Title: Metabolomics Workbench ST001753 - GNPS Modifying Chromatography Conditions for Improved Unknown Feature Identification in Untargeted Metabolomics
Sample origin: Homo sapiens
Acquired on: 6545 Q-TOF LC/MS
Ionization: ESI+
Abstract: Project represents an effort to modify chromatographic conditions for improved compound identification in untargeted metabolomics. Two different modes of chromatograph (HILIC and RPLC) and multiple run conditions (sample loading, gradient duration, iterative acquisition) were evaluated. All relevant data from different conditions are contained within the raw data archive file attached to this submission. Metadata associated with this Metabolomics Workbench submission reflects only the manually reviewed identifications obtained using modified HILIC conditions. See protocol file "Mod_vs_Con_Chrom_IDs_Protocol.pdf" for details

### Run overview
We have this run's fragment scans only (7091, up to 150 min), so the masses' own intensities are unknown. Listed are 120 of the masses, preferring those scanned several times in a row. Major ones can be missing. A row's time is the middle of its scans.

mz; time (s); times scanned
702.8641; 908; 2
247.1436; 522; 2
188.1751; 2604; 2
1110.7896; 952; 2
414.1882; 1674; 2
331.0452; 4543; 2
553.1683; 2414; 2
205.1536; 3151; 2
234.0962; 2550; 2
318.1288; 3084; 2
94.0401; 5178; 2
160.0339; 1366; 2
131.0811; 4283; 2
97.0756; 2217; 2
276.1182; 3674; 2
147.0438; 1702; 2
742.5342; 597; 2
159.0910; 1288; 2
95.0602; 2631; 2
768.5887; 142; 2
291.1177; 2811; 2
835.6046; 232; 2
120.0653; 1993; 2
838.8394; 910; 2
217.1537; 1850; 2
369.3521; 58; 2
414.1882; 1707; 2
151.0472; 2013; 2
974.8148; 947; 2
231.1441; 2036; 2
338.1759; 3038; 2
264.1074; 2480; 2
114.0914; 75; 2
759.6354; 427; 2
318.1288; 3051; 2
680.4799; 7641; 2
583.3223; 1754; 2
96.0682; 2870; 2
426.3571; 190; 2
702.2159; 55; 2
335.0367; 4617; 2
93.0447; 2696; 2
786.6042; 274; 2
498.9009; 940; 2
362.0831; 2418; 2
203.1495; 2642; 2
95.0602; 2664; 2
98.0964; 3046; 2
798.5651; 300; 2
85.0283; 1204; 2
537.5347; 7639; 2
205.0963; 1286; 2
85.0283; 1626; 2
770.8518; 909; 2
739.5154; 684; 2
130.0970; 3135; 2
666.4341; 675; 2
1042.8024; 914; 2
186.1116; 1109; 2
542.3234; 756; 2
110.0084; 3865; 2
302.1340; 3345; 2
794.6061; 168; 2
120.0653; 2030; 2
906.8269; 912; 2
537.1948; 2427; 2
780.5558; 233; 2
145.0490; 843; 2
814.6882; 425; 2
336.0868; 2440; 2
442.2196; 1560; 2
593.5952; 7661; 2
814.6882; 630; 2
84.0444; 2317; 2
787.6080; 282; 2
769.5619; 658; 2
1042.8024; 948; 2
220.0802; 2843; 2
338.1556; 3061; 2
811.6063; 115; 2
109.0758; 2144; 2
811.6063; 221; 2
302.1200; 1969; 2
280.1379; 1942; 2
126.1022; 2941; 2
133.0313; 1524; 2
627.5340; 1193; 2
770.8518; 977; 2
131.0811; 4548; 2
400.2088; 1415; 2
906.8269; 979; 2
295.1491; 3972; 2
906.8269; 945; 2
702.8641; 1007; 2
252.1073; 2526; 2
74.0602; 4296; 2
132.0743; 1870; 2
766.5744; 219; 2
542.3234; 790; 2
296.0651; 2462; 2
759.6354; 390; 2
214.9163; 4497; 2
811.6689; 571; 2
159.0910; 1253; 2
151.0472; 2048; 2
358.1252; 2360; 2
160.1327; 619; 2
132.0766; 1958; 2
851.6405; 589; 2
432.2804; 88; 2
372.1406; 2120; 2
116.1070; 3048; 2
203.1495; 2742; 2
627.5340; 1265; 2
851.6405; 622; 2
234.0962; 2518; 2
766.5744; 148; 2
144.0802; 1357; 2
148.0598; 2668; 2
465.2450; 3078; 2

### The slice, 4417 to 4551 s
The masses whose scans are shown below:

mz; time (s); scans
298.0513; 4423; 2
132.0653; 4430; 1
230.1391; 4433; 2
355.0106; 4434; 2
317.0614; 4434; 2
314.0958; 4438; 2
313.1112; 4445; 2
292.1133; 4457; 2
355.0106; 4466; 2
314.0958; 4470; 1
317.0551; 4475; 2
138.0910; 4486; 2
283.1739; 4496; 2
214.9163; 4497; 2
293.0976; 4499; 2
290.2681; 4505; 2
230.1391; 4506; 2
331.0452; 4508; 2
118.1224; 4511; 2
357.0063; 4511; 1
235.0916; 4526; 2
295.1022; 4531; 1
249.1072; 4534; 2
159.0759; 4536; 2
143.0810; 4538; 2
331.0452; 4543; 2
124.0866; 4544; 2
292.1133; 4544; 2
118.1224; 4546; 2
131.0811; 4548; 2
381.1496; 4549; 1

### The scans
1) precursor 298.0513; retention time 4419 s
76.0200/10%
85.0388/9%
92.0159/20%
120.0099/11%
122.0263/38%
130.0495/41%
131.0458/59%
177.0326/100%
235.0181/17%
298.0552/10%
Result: Likely Cystinylglycine, NC(CSSCC(N)C(=O)NCC(=O)O)C(=O)O or a close isomer (C8H15N3O5S2, [M+H]+). Confidence 0.80. Likely class: Carboxylic acids and derivatives.
Peak formulas, by exact mass: m/z 85.0388 C3H5N2O+; m/z 92.0159 C2H6NOS+; m/z 122.0263 C3H8NO2S+; m/z 130.0495 C5H8NO3+; m/z 131.0458 C4H7N2O3+; m/z 177.0326 C5H9N2O3S+; m/z 298.0552 precursor

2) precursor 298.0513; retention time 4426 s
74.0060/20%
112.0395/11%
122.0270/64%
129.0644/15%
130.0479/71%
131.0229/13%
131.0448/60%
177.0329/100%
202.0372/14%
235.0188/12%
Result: Likely Cystinylglycine, NC(CSSCC(N)C(=O)NCC(=O)O)C(=O)O or a close isomer (C8H15N3O5S2, [M+H]+). Confidence 0.80. Likely class: Carboxylic acids and derivatives.
Peak formulas, by exact mass: m/z 74.0060 C2H4NS+; m/z 112.0395 C5H6NO2+; m/z 122.0270 C3H8NO2S+; m/z 131.0448 C4H7N2O3+; m/z 177.0329 C5H9N2O3S+; m/z 235.0188 C7H11N2O3S2+ (CH5NO2 lost)

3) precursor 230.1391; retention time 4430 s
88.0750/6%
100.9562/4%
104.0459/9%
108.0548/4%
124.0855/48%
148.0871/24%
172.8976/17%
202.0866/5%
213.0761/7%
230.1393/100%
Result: The ion is C12H16N5+. A better scan would help confirm this.

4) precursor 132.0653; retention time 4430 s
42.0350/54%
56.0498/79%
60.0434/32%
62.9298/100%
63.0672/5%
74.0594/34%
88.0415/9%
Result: Ion C5H10NO3+, likely [M+H]+ of C5H9NO3; structure open. Confidence 0.91.
Peak formulas, by exact mass: m/z 42.0350 C2H4N+ (C3H6O3 lost); m/z 56.0498 C3H6N+ (C2H4O3 lost); m/z 60.0434 C2H6NO+ (C3H4O2 lost); m/z 74.0594 C3H8NO+ (C2H2O2 lost)
Candidates for C5H9NO3 [M+H]+, with the chance of each: 3-(2-hydroxyethyl)-1,3-oxazolidin-5-one, O=C1CN(CCO)CO1: 0.08; 3-(2-hydroxyethyl)-1,3-oxazolidin-4-one, O=C1COCN1CCO: 0.05; not listed: 0.87

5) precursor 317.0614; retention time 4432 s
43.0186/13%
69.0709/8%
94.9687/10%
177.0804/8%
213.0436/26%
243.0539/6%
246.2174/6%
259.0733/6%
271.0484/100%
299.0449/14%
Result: Small ions: 69.0709 C5H9+, 43.0186 C2H3O+.

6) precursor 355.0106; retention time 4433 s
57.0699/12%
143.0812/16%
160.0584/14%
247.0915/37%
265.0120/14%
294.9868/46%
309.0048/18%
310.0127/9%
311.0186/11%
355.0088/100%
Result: Neutral losses: CH2O2 to 309.0048. Small ions: 57.0699 C4H9+.

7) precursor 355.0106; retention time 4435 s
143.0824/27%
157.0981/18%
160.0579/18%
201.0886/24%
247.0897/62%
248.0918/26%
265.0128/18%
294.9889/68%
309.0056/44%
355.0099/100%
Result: Neutral losses: CH2O2 to 309.0056, C2H4O2 to 294.9889.

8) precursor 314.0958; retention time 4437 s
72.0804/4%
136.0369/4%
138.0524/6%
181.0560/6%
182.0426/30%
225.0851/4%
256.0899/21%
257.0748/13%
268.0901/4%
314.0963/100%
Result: Ion C10H17N3NaO7+, likely [M+Na]+ of C10H17N3O7; structure open. Confidence 0.80. Likely class: Carboxylic acids and derivatives.
Peak formulas, by exact mass: m/z 72.0804 C4H10N+; m/z 136.0369 C5H7NNaO2+; m/z 138.0524 C5H9NNaO2+; m/z 182.0426 C6H9NNaO4+; m/z 256.0899 C8H15N3NaO5+ (C2H2O2 lost); m/z 268.0901 C9H15N3NaO5+ (CH2O2 lost); m/z 314.0963 precursor
Candidates for C10H17N3O7 [M+Na]+, with the chance of each: NC(=O)CN(CCN(CC(=O)O)CC(=O)O)CC(=O)O: 0.31; O=C(O)CNC(=O)CNCCN(CC(=O)O)CC(=O)O (in silico): 0.04; not listed: 0.65

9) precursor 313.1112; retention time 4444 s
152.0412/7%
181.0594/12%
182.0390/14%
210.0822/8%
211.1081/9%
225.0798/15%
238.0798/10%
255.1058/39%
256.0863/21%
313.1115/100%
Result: Tentative composition C10H18N4NaO6+. Confidence 0.68.
Peak formulas, by exact mass: m/z 238.0798 C8H13N3NaO4+ (C2H5NO2 lost); m/z 255.1058 C8H16N4NaO4+ (C2H2O2 lost); m/z 313.1115 precursor
Candidates for C10H18N4O6 [M+Na]+, with the chance of each: Argininosuccinic acid, N=C(NCCCC(N)C(=O)O)NC(CC(=O)O)C(=O)O: 0.10; NC(=O)CN(CCN(CC(N)=O)CC(=O)O)CC(=O)O: 0.05; not listed: 0.85

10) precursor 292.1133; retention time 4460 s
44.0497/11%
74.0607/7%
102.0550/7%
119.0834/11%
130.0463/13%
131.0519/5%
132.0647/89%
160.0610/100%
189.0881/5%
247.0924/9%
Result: [M+H]+ of C10H17N3O7; a weak lead is NC(=O)CN(CCN(CC(=O)O)CC(=O)O)CC(=O)O or something close to it. Confidence 0.51. Likely class: Carboxylic acids and derivatives.
Peak formulas, by exact mass: m/z 44.0497 C2H6N+; m/z 74.0607 C3H8NO+; m/z 102.0550 C4H8NO2+; m/z 132.0647 C5H10NO3+; m/z 160.0610 C6H10NO4+; m/z 189.0881 C7H13N2O4+; m/z 247.0924 C9H15N2O6+ (CH3NO lost)
Candidates for C10H17N3O7 [M+H]+, with the chance of each: NC(=O)CN(CCN(CC(=O)O)CC(=O)O)CC(=O)O: 0.38; not listed: 0.62

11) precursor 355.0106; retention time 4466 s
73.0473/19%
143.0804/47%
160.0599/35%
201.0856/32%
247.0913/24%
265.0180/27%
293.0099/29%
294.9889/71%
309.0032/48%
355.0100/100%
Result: Neutral losses: C2H4O2 to 294.9889.

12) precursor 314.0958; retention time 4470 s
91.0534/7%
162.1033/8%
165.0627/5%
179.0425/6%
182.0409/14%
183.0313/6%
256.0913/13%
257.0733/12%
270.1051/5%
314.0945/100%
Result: Neutral losses: CO2 to 270.1051.

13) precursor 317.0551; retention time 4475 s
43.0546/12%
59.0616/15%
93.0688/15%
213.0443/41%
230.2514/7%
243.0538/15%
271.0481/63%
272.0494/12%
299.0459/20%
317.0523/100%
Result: Ranked ion formulas (unconfirmed): C10H13N4O6S+ 0.42. Neutral losses: H2O to 299.0459, C2H2O3 to 243.0538. Small ions: 59.0616 C2H7N2+, 43.0546 C3H7+.

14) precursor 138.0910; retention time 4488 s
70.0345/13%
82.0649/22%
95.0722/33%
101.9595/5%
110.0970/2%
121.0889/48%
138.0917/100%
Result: Ranked ion formulas (unconfirmed): C8H12NO+ 0.76. Top candidate: [M+H]+ of C8H11NO. If C8H12NO+: assigned product ions: 110.0970 C7H12N+, 82.0649 C5H8N+.

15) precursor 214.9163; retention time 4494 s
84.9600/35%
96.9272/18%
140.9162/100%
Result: Likely inorganic or metal-containing ion. Confidence 0.80.

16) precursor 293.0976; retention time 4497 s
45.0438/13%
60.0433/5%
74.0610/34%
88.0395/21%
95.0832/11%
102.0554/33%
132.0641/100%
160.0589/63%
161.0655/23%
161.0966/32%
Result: Tentative composition C10H17N2O8+. The call may need more than this one scan.

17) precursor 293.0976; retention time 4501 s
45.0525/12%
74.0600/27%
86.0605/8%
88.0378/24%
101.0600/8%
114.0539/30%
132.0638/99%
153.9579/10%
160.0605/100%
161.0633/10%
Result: Tentative composition C10H17N2O8+. The call may need more than this one scan. Confidence 0.62.
Peak formulas, by exact mass: m/z 74.0600 C3H8NO+; m/z 86.0605 C4H8NO+; m/z 101.0600 C5H9O2+; m/z 114.0539 C5H8NO2+; m/z 160.0605 C6H10NO4+
Candidates for C10H16N2O8 [M+H]+, with the chance of each: EDTA, O=C(O)CN(CCN(CC(=O)O)CC(=O)O)CC(=O)O: 0.42; not listed: 0.58

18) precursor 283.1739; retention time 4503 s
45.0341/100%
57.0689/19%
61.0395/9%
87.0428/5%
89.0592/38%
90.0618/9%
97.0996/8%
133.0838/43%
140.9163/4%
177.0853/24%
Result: Tentatively Hexaethylene glycol, OCCOCCOCCOCCOCCOCCO (C12H26O7, [M+H]+). The call may need more than this one scan. Confidence 0.56.
Peak formulas, by exact mass: m/z 45.0341 C2H5O+; m/z 57.0689 C4H9+; m/z 87.0428 C4H7O2+; m/z 89.0592 C4H9O2+
Candidates for C12H26O7 [M+H]+, with the chance of each: Hexaethylene glycol, OCCOCCOCCOCCOCCOCCO: 0.56; not listed: 0.44

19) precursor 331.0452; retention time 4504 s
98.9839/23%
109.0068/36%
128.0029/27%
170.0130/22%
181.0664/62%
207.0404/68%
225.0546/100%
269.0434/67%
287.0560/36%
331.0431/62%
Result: Probably not a sample metabolite as such: calcium adduct ion, CaC10H15N2O8+. Confidence 0.79.

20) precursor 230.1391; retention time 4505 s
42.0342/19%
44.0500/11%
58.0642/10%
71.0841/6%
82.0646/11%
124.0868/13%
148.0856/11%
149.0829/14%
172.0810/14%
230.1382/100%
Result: Tentative composition C12H16N5+. Confidence 0.67.
Peak formulas, by exact mass: m/z 42.0342 C2H4N+; m/z 44.0500 C2H6N+; m/z 58.0642 C3H8N+; m/z 82.0646 C5H8N+; m/z 124.0868 C6H10N3+; m/z 148.0856 C8H10N3+ (C4H6N2 lost); m/z 149.0829 C7H9N4+ (C5H7N lost); m/z 230.1382 precursor

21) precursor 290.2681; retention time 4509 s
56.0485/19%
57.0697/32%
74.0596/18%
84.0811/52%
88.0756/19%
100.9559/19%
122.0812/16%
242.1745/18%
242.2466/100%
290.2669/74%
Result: Ion C16H36NO3+, likely [M+H]+ of C16H35NO3; structure open. Confidence 0.86.
Peak formulas, by exact mass: m/z 56.0485 C3H6N+; m/z 57.0697 C4H9+; m/z 74.0596 C3H8NO+; m/z 84.0811 C5H10N+; m/z 88.0756 C4H10NO+; m/z 122.0812 C4H12NO3+; m/z 242.2466 C15H32NO+ (CH4O2 lost); m/z 290.2669 precursor

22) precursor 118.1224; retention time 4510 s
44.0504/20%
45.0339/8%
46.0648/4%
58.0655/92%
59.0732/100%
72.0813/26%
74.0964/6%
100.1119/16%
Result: Likely N,N-Diethylethanolamine, CCN(CC)CCO (C6H15NO, [M+H]+). Confidence 0.80. Likely class: Organonitrogen compounds.
Peak formulas, by exact mass: m/z 44.0504 C2H6N+ (C4H10O lost); m/z 45.0339 C2H5O+ (C4H11N lost); m/z 46.0648 C2H8N+ (C4H8O lost); m/z 58.0655 C3H8N+ (C3H8O lost); m/z 72.0813 C4H10N+ (C2H6O lost); m/z 74.0964 C4H12N+ (C2H4O lost); m/z 100.1119 C6H14N+ (H2O lost)
Candidates for C6H15NO [M+H]+, with the chance of each: N,N-Diethylethanolamine, CCN(CC)CCO: 0.80; not listed: 0.20

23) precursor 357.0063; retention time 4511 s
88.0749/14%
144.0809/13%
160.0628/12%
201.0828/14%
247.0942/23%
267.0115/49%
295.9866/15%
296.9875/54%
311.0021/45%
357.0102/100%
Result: Neutral losses: CH2O2 to 311.0021, C2H4O2 to 296.9875. Small ions: 144.0809 C10H10N+, 88.0749 C4H10NO+.

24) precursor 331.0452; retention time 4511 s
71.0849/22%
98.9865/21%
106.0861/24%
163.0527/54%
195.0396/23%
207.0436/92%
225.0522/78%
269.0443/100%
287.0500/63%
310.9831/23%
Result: Probably not a sample metabolite as such: calcium adduct ion, CaC10H15N2O8+. A better scan would help confirm this. Confidence 0.73.

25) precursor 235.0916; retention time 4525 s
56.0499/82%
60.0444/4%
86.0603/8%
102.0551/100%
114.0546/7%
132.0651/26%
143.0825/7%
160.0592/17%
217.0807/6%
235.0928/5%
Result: Tentatively Ethylenediaminetriacetic acid, O=C(O)CNCCN(CC(=O)O)CC(=O)O (C8H14N2O6, [M+H]+). Confidence 0.70. Likely class: Carboxylic acids and derivatives.
Peak formulas, by exact mass: m/z 56.0499 C3H6N+; m/z 60.0444 C2H6NO+; m/z 86.0603 C4H8NO+; m/z 102.0551 C4H8NO2+; m/z 114.0546 C5H8NO2+; m/z 132.0651 C5H10NO3+; m/z 143.0825 C6H11N2O2+ (C2H4O4 lost); m/z 160.0592 C6H10NO4+ (C2H5NO2 lost); m/z 217.0807 C8H13N2O5+ (H2O lost); m/z 235.0928 precursor
Candidates for C8H14N2O6 [M+H]+, with the chance of each: Ethylenediaminetriacetic acid, O=C(O)CNCCN(CC(=O)O)CC(=O)O: 0.70; not listed: 0.30

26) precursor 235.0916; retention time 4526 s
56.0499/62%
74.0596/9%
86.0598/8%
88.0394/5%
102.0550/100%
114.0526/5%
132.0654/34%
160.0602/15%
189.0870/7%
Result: Tentatively Ethylenediaminetriacetic acid, O=C(O)CNCCN(CC(=O)O)CC(=O)O (C8H14N2O6, [M+H]+). Confidence 0.70. Likely class: Carboxylic acids and derivatives.
Peak formulas, by exact mass: m/z 56.0499 C3H6N+; m/z 74.0596 C3H8NO+; m/z 86.0598 C4H8NO+; m/z 88.0394 C3H6NO2+; m/z 102.0550 C4H8NO2+; m/z 132.0654 C5H10NO3+; m/z 160.0602 C6H10NO4+ (C2H5NO2 lost); m/z 189.0870 C7H13N2O4+ (CH2O2 lost)
Candidates for C8H14N2O6 [M+H]+, with the chance of each: Ethylenediaminetriacetic acid, O=C(O)CNCCN(CC(=O)O)CC(=O)O: 0.70; not listed: 0.30

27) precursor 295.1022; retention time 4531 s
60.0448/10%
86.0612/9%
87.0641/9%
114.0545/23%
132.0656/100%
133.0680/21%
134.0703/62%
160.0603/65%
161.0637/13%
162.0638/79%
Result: Ranked ion formulas (unconfirmed): C12H15N4O5+ 0.15. Small ions: 132.0656 C5H10NO3+, 114.0545 C5H8NO2+, 86.0612 C4H8NO+, 60.0448 C2H6NO+.

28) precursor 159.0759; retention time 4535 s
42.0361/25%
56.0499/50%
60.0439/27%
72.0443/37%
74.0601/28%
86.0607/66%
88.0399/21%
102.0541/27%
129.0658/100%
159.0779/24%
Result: Ion C6H11N2O3+, likely [M+H]+ of C6H10N2O3; structure open. Confidence 0.85.
Peak formulas, by exact mass: m/z 56.0499 C3H6N+; m/z 60.0439 C2H6NO+ (C4H5NO2 lost); m/z 72.0443 C3H6NO+ (C3H5NO2 lost); m/z 74.0601 C3H8NO+ (C3H3NO2 lost); m/z 86.0607 C4H8NO+ (C2H3NO2 lost); m/z 88.0399 C3H6NO2+ (C3H5NO lost); m/z 102.0541 C4H8NO2+ (C2H3NO lost); m/z 129.0658 C5H9N2O2+ (CH2O lost); m/z 159.0779 precursor

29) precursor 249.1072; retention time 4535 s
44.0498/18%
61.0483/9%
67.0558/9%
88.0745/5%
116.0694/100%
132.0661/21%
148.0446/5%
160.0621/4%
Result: Level 3: related to the [M+H]+ ion of EDTA, O=C(O)CN(CCN(CC(=O)O)CC(=O)O)CC(=O)O, with -CO2 (-43.9898 Da). Likely C9H16N2O6, observed as [M+H]+. The scaffold is a hypothesis.
Peak formulas, by exact mass: m/z 44.0498 C2H6N+; m/z 88.0745 C4H10NO+; m/z 116.0694 C5H10NO2+; m/z 132.0661 C5H10NO3+

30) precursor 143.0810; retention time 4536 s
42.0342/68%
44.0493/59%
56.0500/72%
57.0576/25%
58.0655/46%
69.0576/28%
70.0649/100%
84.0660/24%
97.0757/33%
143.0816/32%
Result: Ion C6H11N2O2+, likely [M+H]+ of C6H10N2O2; structure open. Confidence 0.71.
Peak formulas, by exact mass: m/z 42.0342 C2H4N+; m/z 44.0493 C2H6N+ (C4H5NO2 lost); m/z 56.0500 C3H6N+ (C3H5NO2 lost); m/z 58.0655 C3H8N+ (C3H3NO2 lost); m/z 70.0649 C4H8N+ (C2H3NO2 lost); m/z 97.0757 C5H9N2+ (CH2O2 lost); m/z 143.0816 precursor

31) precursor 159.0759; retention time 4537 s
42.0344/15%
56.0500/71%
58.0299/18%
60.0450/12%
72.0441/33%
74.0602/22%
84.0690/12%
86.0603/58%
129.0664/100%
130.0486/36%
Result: Ion C6H11N2O3+, likely [M+H]+ of C6H10N2O3; structure open. Confidence 0.86.
Peak formulas, by exact mass: m/z 42.0344 C2H4N+; m/z 56.0500 C3H6N+; m/z 58.0299 C2H4NO+; m/z 60.0450 C2H6NO+ (C4H5NO2 lost); m/z 72.0441 C3H6NO+ (C3H5NO2 lost); m/z 74.0602 C3H8NO+ (C3H3NO2 lost); m/z 86.0603 C4H8NO+ (C2H3NO2 lost); m/z 129.0664 C5H9N2O2+ (CH2O lost); m/z 130.0486 C5H8NO3+ (CH3N lost)

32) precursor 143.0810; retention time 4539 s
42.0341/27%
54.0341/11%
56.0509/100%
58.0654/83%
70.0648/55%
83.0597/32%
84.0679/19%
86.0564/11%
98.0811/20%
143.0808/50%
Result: Ion C6H11N2O2+, likely [M+H]+ of C6H10N2O2; structure open. Confidence 0.74.
Peak formulas, by exact mass: m/z 42.0341 C2H4N+; m/z 54.0341 C3H4N+ (C3H7NO2 lost); m/z 58.0654 C3H8N+ (C3H3NO2 lost); m/z 70.0648 C4H8N+ (C2H3NO2 lost); m/z 83.0597 C4H7N2+ (C2H4O2 lost); m/z 143.0808 precursor

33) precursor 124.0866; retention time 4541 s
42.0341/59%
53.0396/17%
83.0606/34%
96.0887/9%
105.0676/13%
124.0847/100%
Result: Ranked ion formulas (unconfirmed): C6H10N3+ 0.77. If C6H10N3+: assigned product ions: 83.0606 C4H7N2+, 53.0396 C4H5+, 42.0341 C2H4N+.

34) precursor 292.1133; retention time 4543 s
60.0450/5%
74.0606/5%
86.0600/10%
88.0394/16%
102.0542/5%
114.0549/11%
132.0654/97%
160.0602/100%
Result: [M+H]+ of C10H17N3O7; a weak lead is NC(=O)CN(CCN(CC(=O)O)CC(=O)O)CC(=O)O or something close to it. Confidence 0.51. Likely class: Carboxylic acids and derivatives.
Peak formulas, by exact mass: m/z 60.0450 C2H6NO+; m/z 74.0606 C3H8NO+; m/z 86.0600 C4H8NO+; m/z 88.0394 C3H6NO2+; m/z 102.0542 C4H8NO2+; m/z 114.0549 C5H8NO2+; m/z 132.0654 C5H10NO3+; m/z 160.0602 C6H10NO4+
Candidates for C10H17N3O7 [M+H]+, with the chance of each: NC(=O)CN(CCN(CC(=O)O)CC(=O)O)CC(=O)O: 0.40; not listed: 0.60

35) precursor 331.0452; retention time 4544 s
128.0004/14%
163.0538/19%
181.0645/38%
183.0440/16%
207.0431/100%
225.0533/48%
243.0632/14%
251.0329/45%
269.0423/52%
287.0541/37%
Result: Probably not a sample metabolite as such: calcium adduct ion, CaC10H15N2O8+. Confidence 0.79.

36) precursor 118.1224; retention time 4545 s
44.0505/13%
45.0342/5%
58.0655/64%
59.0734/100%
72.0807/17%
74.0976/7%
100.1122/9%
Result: Likely N,N-Diethylethanolamine, CCN(CC)CCO (C6H15NO, [M+H]+). Confidence 0.85. Likely class: Organonitrogen compounds.
Peak formulas, by exact mass: m/z 44.0505 C2H6N+ (C4H10O lost); m/z 45.0342 C2H5O+ (C4H11N lost); m/z 58.0655 C3H8N+ (C3H8O lost); m/z 72.0807 C4H10N+ (C2H6O lost); m/z 74.0976 C4H12N+ (C2H4O lost); m/z 100.1122 C6H14N+ (H2O lost)
Candidates for C6H15NO [M+H]+, with the chance of each: N,N-Diethylethanolamine, CCN(CC)CCO: 0.85; not listed: 0.15

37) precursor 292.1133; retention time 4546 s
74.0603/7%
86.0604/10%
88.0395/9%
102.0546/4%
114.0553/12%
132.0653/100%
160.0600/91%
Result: [M+H]+ of C10H17N3O7; a weak lead is NC(=O)CN(CCN(CC(=O)O)CC(=O)O)CC(=O)O or something close to it. Confidence 0.51. Likely class: Carboxylic acids and derivatives.
Peak formulas, by exact mass: m/z 74.0603 C3H8NO+; m/z 86.0604 C4H8NO+; m/z 88.0395 C3H6NO2+; m/z 102.0546 C4H8NO2+; m/z 114.0553 C5H8NO2+; m/z 132.0653 C5H10NO3+; m/z 160.0600 C6H10NO4+
Candidates for C10H17N3O7 [M+H]+, with the chance of each: NC(=O)CN(CCN(CC(=O)O)CC(=O)O)CC(=O)O: 0.40; not listed: 0.60

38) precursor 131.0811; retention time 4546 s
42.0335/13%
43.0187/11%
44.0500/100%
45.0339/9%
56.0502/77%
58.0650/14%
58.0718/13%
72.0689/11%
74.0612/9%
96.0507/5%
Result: Ion C5H11N2O2+, likely [M+H]+ of C5H10N2O2; structure open. Confidence 0.97. Likely class: Carboxylic acids and derivatives.
Peak formulas, by exact mass: m/z 42.0335 C2H4N+ (C3H7NO2 lost); m/z 43.0187 C2H3O+ (C3H8N2O lost); m/z 44.0500 C2H6N+ (C3H5NO2 lost); m/z 45.0339 C2H5O+ (C3H6N2O lost); m/z 56.0502 C3H6N+ (C2H5NO2 lost); m/z 58.0650 C3H8N+ (C2H3NO2 lost); m/z 74.0612 C3H8NO+ (C2H3NO lost)
Candidates for C5H10N2O2 [M+H]+, with the chance of each: 2-imidazolidin-1-ylacetic acid, O=C(O)CN1CCNC1: 0.28; not listed: 0.72

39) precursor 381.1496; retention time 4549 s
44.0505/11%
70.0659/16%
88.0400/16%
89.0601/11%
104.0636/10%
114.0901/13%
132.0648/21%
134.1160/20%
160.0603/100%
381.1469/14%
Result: Tentatively EGTA, O=C(O)CN(CCOCCOCCN(CC(=O)O)CC(=O)O)CC(=O)O (C14H24N2O10, [M+H]+). Confidence 0.58. Likely class: Carboxylic acids and derivatives.
Peak formulas, by exact mass: m/z 44.0505 C2H6N+; m/z 70.0659 C4H8N+; m/z 88.0400 C3H6NO2+; m/z 89.0601 C4H9O2+; m/z 114.0901 C6H12NO+; m/z 132.0648 C5H10NO3+; m/z 160.0603 C6H10NO4+; m/z 381.1469 precursor
Candidates for C14H24N2O10 [M+H]+, with the chance of each: EGTA, O=C(O)CN(CCOCCOCCN(CC(=O)O)CC(=O)O)CC(=O)O: 0.58; CC(OCCN(CC(=O)O)CC(=O)O)OCCN(CC(=O)O)CC(=O)O: 0.04; not listed: 0.38

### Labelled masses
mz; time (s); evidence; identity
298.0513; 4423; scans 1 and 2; likely Cystinylglycine or an isomer, C8H15N3O5S2 [M+H]+
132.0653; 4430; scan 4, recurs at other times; probably C5H9NO3 [M+H]+ (perhaps background, or a peak's tail)
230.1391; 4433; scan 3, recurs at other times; probably C12H16N5+ (perhaps background, or a peak's tail)
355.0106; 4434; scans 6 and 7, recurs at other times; not assigned (perhaps background, or a peak's tail)
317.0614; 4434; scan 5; not assigned
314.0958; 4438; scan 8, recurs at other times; probably C10H17N3O7 [M+Na]+ (perhaps background, or a peak's tail)
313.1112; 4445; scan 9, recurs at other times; tentatively C10H18N4NaO6+ (perhaps background, or a peak's tail)
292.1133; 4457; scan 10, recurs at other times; tentatively NC(=O)CN(CCN(CC(=O)O)CC(=O)O)CC(=O)O or an isomer, C10H17N3O7 [M+H]+, usually a lab contaminant (perhaps background, or a peak's tail)
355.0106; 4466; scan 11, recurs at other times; not assigned (perhaps background, or a peak's tail)
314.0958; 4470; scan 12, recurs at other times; not assigned (perhaps background, or a peak's tail)
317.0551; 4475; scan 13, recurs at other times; not assigned (perhaps background, or a peak's tail)
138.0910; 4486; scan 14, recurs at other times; not assigned (perhaps background, or a peak's tail)
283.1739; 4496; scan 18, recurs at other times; tentatively Hexaethylene glycol, C12H26O7 [M+H]+, usually a lab contaminant (perhaps background, or a peak's tail)
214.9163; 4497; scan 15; probably an inorganic or metal-containing ion
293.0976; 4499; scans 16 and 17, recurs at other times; tentatively C10H17N2O8+ (perhaps background, or a peak's tail)
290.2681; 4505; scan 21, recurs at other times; probably C16H35NO3 [M+H]+ (perhaps background, or a peak's tail)
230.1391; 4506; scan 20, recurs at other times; tentatively C12H16N5+ (perhaps background, or a peak's tail)
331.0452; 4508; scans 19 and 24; probably a calcium adduct ion
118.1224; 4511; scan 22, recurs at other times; likely N,N-Diethylethanolamine, C6H15NO [M+H]+, usually a lab contaminant (perhaps background, or a peak's tail)
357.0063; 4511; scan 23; not assigned
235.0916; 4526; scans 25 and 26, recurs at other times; tentatively Ethylenediaminetriacetic acid, C8H14N2O6 [M+H]+ (perhaps background, or a peak's tail)
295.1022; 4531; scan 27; not assigned
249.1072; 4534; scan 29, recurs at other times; probably C9H16N2O6 [M+H]+ (perhaps background, or a peak's tail)
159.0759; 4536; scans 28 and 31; probably C6H10N2O3 [M+H]+
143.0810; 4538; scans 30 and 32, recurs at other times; probably C6H10N2O2 [M+H]+ (perhaps background, or a peak's tail)
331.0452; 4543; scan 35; probably a calcium adduct ion
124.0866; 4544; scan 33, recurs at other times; not assigned (perhaps background, or a peak's tail)
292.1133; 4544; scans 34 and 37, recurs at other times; tentatively NC(=O)CN(CCN(CC(=O)O)CC(=O)O)CC(=O)O or an isomer, C10H17N3O7 [M+H]+, usually a lab contaminant (perhaps background, or a peak's tail)
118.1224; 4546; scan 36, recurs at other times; likely N,N-Diethylethanolamine, C6H15NO [M+H]+, usually a lab contaminant (perhaps background, or a peak's tail)
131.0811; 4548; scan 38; probably C5H10N2O2 [M+H]+
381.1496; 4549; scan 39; tentatively EGTA, C14H24N2O10 [M+H]+, usually a lab contaminant